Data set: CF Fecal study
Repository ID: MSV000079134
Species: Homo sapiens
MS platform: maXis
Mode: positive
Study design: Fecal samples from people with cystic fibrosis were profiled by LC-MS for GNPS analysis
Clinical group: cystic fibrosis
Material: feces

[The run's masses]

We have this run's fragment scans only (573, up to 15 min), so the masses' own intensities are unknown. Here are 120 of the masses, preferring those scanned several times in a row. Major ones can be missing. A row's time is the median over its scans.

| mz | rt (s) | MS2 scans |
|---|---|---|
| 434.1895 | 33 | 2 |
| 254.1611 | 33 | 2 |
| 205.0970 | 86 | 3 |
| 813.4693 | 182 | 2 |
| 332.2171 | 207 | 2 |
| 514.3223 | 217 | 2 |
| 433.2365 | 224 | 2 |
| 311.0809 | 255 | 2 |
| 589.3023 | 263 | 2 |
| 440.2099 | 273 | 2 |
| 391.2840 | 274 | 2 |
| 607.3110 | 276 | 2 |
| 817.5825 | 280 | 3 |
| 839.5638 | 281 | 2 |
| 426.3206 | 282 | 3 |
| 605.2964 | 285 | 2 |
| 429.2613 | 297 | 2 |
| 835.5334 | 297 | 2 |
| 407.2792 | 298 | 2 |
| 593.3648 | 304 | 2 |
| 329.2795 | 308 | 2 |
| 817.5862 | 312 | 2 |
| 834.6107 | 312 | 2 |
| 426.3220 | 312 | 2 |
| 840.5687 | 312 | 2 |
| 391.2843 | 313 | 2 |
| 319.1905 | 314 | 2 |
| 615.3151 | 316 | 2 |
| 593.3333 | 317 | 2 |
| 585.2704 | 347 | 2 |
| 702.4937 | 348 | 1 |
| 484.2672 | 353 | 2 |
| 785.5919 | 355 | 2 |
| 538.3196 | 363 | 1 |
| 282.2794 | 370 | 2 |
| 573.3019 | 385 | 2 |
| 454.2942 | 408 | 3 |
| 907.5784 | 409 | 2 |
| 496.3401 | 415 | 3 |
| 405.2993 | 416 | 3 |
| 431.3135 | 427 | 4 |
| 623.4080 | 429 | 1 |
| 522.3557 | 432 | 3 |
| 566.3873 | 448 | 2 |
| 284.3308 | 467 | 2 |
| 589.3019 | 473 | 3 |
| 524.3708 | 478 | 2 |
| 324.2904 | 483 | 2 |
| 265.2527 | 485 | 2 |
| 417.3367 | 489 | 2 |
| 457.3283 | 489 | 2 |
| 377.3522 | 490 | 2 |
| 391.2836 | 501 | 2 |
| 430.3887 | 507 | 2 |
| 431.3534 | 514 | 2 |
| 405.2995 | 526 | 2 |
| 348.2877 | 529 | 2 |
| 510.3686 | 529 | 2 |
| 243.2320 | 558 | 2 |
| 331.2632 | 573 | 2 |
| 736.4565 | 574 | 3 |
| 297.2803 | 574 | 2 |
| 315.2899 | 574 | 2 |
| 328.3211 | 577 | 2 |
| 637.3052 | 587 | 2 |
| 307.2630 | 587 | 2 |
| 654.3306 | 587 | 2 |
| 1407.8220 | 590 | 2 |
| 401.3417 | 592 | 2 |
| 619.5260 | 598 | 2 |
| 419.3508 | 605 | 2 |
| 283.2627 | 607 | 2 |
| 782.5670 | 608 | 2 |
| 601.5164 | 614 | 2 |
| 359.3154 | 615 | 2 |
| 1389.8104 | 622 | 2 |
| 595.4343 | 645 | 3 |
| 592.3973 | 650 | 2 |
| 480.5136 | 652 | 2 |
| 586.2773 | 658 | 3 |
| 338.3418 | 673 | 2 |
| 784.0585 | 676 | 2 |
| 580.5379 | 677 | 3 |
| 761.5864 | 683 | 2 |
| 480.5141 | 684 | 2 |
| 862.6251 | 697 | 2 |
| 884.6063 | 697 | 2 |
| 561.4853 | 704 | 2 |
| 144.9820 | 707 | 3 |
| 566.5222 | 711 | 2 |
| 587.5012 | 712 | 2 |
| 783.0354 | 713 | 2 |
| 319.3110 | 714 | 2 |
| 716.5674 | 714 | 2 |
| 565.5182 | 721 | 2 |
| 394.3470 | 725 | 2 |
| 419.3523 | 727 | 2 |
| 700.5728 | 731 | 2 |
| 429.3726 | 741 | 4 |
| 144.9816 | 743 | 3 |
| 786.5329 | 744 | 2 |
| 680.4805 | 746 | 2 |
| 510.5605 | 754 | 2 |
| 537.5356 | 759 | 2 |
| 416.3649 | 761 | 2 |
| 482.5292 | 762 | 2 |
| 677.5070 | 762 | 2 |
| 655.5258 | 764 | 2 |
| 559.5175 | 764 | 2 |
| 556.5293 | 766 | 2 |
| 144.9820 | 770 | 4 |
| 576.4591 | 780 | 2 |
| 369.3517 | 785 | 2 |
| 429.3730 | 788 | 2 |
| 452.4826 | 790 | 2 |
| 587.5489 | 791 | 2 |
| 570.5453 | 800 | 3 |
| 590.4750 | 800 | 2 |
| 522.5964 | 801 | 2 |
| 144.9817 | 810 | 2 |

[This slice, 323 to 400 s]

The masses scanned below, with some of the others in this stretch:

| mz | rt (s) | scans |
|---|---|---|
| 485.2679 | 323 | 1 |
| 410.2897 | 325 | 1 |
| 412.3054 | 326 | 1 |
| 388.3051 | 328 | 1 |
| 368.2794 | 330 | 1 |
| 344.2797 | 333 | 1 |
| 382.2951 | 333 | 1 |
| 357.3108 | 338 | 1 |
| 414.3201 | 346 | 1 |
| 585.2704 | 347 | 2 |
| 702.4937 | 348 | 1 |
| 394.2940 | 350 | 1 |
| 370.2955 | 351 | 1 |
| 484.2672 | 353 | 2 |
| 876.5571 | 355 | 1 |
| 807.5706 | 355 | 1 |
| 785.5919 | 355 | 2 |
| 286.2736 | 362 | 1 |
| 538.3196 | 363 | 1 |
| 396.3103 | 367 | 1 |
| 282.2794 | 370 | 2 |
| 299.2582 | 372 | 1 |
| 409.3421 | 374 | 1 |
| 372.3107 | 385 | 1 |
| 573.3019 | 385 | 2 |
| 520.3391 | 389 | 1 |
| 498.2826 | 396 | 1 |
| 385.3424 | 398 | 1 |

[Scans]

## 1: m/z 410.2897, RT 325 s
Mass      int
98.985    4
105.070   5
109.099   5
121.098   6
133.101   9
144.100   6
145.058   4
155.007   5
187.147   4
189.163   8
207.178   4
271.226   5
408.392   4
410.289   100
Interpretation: Tentative composition C23H40NO5+.

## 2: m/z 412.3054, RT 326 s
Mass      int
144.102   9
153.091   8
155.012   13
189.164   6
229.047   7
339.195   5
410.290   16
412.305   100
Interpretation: Tentative composition C23H42NO5+.

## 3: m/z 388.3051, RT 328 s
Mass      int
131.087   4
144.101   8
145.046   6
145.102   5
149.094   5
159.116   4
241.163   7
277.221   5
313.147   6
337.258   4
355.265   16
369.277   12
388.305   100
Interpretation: Tentative composition C21H42NO5+. A better scan would help confirm this.

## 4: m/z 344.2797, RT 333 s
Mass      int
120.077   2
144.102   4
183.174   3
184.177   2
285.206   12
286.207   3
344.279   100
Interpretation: Ion formula C19H38NO4+; adduct and structure open. Estimated probability 0.99.
Peak assignments:
m/z 344.279 C19H38NO4+ (precursor)
m/z 285.206 C16H29O4+ loss of C3H9N
m/z 183.174 C12H23O+ loss of C7H15NO3
m/z 144.102 C7H14NO2+

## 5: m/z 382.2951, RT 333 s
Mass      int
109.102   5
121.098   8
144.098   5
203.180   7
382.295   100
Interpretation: Tentative composition C22H40NO4+.

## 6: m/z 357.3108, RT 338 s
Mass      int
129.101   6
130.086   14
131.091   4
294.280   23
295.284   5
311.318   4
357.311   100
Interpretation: Tentative composition C20H41N2O3+. Estimated probability 0.72.
Peak assignments:
m/z 357.311 C20H41N2O3+ (precursor)
m/z 294.280 C19H36NO+ loss of CH5NO2
m/z 130.086 C6H12NO2+
m/z 129.101 C6H13N2O+
Chance of each structure for C20H40N2O3 [M+H]+:
N6-myristoyl lysine, CCCCCCCCCCCCCC(=O)NCCCCC(N)C(=O)O: 0.38
Lys-C14:0, CCCCCCCCCCCCCC(=O)NC(CCCCN)C(=O)O: 0.03
not listed: 0.59

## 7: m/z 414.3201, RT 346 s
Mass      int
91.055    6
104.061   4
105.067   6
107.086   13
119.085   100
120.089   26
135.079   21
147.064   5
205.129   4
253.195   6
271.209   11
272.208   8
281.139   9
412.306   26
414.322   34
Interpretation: Tentative composition C23H44NO5+. Estimated probability 0.88.
Peak assignments:
m/z 414.322 C23H44NO5+ (precursor)
m/z 147.064 C6H11O4+
m/z 135.079 C9H11O+
m/z 119.085 C9H11+
m/z 107.086 C8H11+
m/z 91.055 C7H7+

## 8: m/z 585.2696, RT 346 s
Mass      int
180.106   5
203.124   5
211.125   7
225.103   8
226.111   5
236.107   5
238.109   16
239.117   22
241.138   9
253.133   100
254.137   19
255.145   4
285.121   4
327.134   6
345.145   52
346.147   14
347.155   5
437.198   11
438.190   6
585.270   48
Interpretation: Ion C33H37N4O6+, likely [M+H]+ of C33H36N4O6; structure open. Estimated probability 0.94.
Peak assignments:
m/z 585.270 C33H37N4O6+ (precursor)
m/z 438.190 C25H28NO6+ loss of C8H9N3
m/z 347.155 C25H19N2+
m/z 345.145 C18H21N2O5+
m/z 327.134 C18H19N2O4+
m/z 285.121 C16H17N2O3+
m/z 255.145 C11H19N4O3+
m/z 253.133 C16H17N2O+
m/z 241.138 C8H21N2O6+
m/z 239.117 C15H15N2O+
m/z 238.109 C15H14N2O+•
m/z 236.107 C16H14NO+
m/z 225.103 C14H13N2O+
Chance of each structure for C33H36N4O6 [M+H]+:
C=CC1=C(C)C(=Cc2[nH]c(Cc3[nH]c(C=C4NC(=O)C(C)=C4CCC(=O)O)c(CCC(=O)O)c3C)c(C)c2C=C)NC1=O: 0.07
C=CC1=C(C)C(=O)NC1=Cc1[nH]c(Cc2[nH]c(C=C3NC(=O)C(C)=C3CCC(=O)O)c(CCC(=O)O)c2C)c(C)c1C=C: 0.06
C=CC1=C(C)C(=O)NC1=Cc1[nH]c(Cc2[nH]c(C=C3NC(=O)C(C)=C3CCC(=O)O)c(CCC(=O)O)c2C)c(C=C)c1C: 0.05
not listed: 0.82

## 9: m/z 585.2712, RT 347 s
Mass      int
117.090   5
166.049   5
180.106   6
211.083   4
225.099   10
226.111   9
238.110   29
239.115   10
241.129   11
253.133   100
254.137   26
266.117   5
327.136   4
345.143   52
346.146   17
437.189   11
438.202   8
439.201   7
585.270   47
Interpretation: Ion C33H37N4O6+, likely [M+H]+ of C33H36N4O6; structure open. Estimated probability 0.95.
Peak assignments:
m/z 585.270 C33H37N4O6+ (precursor)
m/z 439.201 C28H27N2O3+ loss of C5H10N2O3
m/z 438.202 C24H28N3O5+ loss of C9H9NO
m/z 437.189 C31H23N3+•
m/z 345.143 C18H21N2O5+
m/z 327.136 C23H19O2+
m/z 266.117 C17H16NO2+
m/z 253.133 C16H17N2O+
m/z 241.129 C10H17N4O3+
m/z 238.110 C15H14N2O+•
m/z 225.099 C9H13N4O3+
m/z 211.083 C8H11N4O3+
m/z 166.049 C8H8NO3+
m/z 117.090 C6H13O2+
Chance of each structure for C33H36N4O6 [M+H]+:
C=CC1=C(C)C(=Cc2[nH]c(Cc3[nH]c(C=C4NC(=O)C(C)=C4CCC(=O)O)c(CCC(=O)O)c3C)c(C)c2C=C)NC1=O: 0.07
C=CC1=C(C)C(=O)NC1=Cc1[nH]c(Cc2[nH]c(C=C3NC(=O)C(C)=C3CCC(=O)O)c(CCC(=O)O)c2C)c(C)c1C=C: 0.06
C=CC1=C(C)C(=O)NC1=Cc1[nH]c(Cc2[nH]c(C=C3NC(=O)C(C)=C3CCC(=O)O)c(CCC(=O)O)c2C)c(C=C)c1C: 0.05
not listed: 0.82

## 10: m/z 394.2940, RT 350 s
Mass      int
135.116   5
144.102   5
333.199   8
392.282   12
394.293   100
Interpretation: Tentative composition C23H40NO4+. A better scan would help confirm this.

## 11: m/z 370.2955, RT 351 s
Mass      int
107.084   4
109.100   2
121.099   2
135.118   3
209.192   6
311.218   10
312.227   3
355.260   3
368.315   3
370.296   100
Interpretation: Tentative composition C21H40NO4+.

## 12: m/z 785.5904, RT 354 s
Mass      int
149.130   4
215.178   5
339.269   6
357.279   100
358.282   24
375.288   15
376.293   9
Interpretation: Ion formula C48H81O8+; adduct and structure open. Estimated probability 1.00. Class: Steroids and steroid derivatives.
Peak assignments:
m/z 375.288 C24H39O3+
m/z 357.279 C24H37O2+
m/z 339.269 C24H35O+
m/z 215.178 C16H23+

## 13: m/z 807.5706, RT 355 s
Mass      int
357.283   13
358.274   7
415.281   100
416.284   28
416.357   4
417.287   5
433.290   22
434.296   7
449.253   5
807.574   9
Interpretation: Ion formula C48H80NaO8+; adduct and structure open. Estimated probability 0.97.
Peak assignments:
m/z 807.574 C48H80NaO8+ (precursor)
m/z 449.253 C25H37O7+

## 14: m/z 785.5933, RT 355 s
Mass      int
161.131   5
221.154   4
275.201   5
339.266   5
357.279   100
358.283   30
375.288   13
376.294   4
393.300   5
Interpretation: Ion formula C48H81O8+; adduct and structure open. Estimated probability 1.00.
Peak assignments:
m/z 393.300 C24H41O4+
m/z 375.288 C24H39O3+
m/z 357.279 C24H37O2+
m/z 339.266 C24H35O+
m/z 275.201 C18H27O2+
m/z 221.154 C14H21O2+
m/z 161.131 C12H17+

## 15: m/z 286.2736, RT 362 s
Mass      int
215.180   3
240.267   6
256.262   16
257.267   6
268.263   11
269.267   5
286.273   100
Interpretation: Ion C17H36NO2+, likely [M+H]+ of C17H35NO2; structure open. Estimated probability 0.94.
Peak assignments:
m/z 286.273 C17H36NO2+ (precursor)
m/z 268.263 C17H34NO+ loss of H2O
m/z 256.262 C16H34NO+ loss of CH2O
m/z 240.267 C16H34N+ loss of CH2O2
Chance of each structure for C17H35NO2 [M+H]+:
3-dehydro-15-methylhexadecasphinganine, CC(C)CCCCCCCCCCCC(=O)C(N)CO: 0.15
not listed: 0.85

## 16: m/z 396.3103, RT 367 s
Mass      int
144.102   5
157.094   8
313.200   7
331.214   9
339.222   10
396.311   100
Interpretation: Tentative composition C23H42NO4+. A better scan would help confirm this.

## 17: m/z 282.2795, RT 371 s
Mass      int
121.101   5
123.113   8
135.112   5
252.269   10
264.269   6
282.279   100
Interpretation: Ion formula C18H36NO+; adduct and structure open. Estimated probability 1.00.
Peak assignments:
m/z 282.279 C18H36NO+ (precursor)
m/z 264.269 C18H34N+ loss of H2O
m/z 252.269 C17H34N+ loss of CH2O
m/z 121.101 C9H13+

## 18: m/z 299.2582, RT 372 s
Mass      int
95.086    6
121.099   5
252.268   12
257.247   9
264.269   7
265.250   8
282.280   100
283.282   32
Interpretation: Ion formula C18H35O3+; adduct and structure open. A better scan would help confirm this. Much of the strong signal is not assigned to this ion.

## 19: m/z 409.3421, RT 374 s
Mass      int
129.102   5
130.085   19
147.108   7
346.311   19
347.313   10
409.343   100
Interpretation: Ion formula C24H45N2O3+; adduct and structure open. A better scan would help confirm this.

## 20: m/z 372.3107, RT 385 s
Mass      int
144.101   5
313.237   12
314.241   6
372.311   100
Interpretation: Ion formula C21H42NO4+; adduct and structure open. Estimated probability 0.99.
Peak assignments:
m/z 372.311 C21H42NO4+ (precursor)
m/z 313.237 C18H33O4+ loss of C3H9N
m/z 144.101 C7H14NO2+

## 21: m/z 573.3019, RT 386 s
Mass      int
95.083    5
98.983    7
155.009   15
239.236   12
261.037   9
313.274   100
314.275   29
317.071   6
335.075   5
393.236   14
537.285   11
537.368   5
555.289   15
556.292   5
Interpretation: Probably LPI 16:0, C25H49O12P, as [M+H]+. Estimated probability 0.87.
Peak assignments:
m/z 555.289 C25H48O11P+ loss of H2O
m/z 335.075 C9H20O11P+
m/z 313.274 C19H37O3+
m/z 261.037 C6H14O9P+
m/z 239.236 C16H31O+
m/z 155.009 C3H8O5P+
m/z 98.983 H4O4P+

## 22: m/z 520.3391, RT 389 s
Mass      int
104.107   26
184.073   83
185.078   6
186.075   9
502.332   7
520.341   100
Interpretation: Lipid: LPC 18:2 (C26H50NO7P, [M+H]+). Double-bond position and branching are not determined.
Peak assignments:
m/z 520.341 C26H51NO7P+ (precursor)
m/z 184.073 C5H15NO4P+
m/z 104.107 C5H14NO+

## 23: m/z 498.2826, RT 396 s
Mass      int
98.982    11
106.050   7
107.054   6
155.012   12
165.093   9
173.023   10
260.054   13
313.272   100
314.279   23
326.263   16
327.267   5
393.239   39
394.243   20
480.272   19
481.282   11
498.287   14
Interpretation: Tentatively the lipid LPS 16:0 (C22H44NO9P, [M+H]+). Estimated probability 0.59.
Peak assignments:
m/z 498.287 C22H45NO9P+ (precursor)
m/z 480.272 C22H43NO8P+ loss of H2O
m/z 393.239 C19H38O6P+ loss of C3H7NO3
m/z 313.272 C19H37O3+ loss of C3H8NO6P
m/z 106.050 C3H8NO3+

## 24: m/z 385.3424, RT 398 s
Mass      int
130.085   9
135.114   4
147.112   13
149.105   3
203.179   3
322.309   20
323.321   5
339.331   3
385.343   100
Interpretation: Ion C22H45N2O3+, likely [M+H]+ of C22H44N2O3; structure open. Estimated probability 0.96. Class: Carboxylic acids and derivatives.
Peak assignments:
m/z 385.343 C22H45N2O3+ (precursor)
m/z 322.309 C21H40NO+ loss of CH5NO2
m/z 203.179 C15H23+
m/z 147.112 C6H15N2O2+
Chance of each structure for C22H44N2O3 [M+H]+:
2-amino-6-(hexadecanoylamino)hexanoic acid, CCCCCCCCCCCCCCCC(=O)NCCCCC(N)C(=O)O: 0.09
Lys-C16:0, CCCCCCCCCCCCCCCC(=O)NC(CCCCN)C(=O)O: 0.04
not listed: 0.87

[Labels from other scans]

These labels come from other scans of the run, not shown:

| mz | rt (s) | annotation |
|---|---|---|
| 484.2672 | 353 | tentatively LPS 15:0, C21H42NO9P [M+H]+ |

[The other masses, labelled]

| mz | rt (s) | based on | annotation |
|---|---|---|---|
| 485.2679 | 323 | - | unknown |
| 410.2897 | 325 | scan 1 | tentatively C23H40NO5+ |
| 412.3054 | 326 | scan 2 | tentatively C23H42NO5+ |
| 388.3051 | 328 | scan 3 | tentatively C21H42NO5+ |
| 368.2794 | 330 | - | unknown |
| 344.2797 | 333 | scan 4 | C19H38NO4+ |
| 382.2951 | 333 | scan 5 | tentatively C22H40NO4+ |
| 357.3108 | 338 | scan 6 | tentatively C20H41N2O3+ |
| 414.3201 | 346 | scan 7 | tentatively C23H44NO5+ |
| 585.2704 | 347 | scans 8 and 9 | probably C33H36N4O6 [M+H]+ |
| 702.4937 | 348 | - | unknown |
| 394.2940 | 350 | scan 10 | tentatively C23H40NO4+ |
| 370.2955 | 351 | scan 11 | tentatively C21H40NO4+ |
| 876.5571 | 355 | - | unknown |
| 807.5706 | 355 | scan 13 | C48H80NaO8+ |
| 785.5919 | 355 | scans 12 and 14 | C48H81O8+ |
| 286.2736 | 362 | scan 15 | probably C17H35NO2 [M+H]+ |
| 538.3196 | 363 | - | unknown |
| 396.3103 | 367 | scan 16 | tentatively C23H42NO4+ |
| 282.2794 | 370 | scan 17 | C18H36NO+ |
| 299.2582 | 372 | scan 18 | probably C18H35O3+ (the spectrum may be mixed) |
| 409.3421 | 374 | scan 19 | probably C24H45N2O3+ |
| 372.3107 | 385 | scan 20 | C21H42NO4+ |
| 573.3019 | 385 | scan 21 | likely LPI 16:0, C25H49O12P [M+H]+ |
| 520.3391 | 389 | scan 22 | LPC 18:2, C26H50NO7P [M+H]+ |
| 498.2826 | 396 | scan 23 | tentatively LPS 16:0, C22H44NO9P [M+H]+ |
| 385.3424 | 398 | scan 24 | probably C22H44N2O3 [M+H]+ |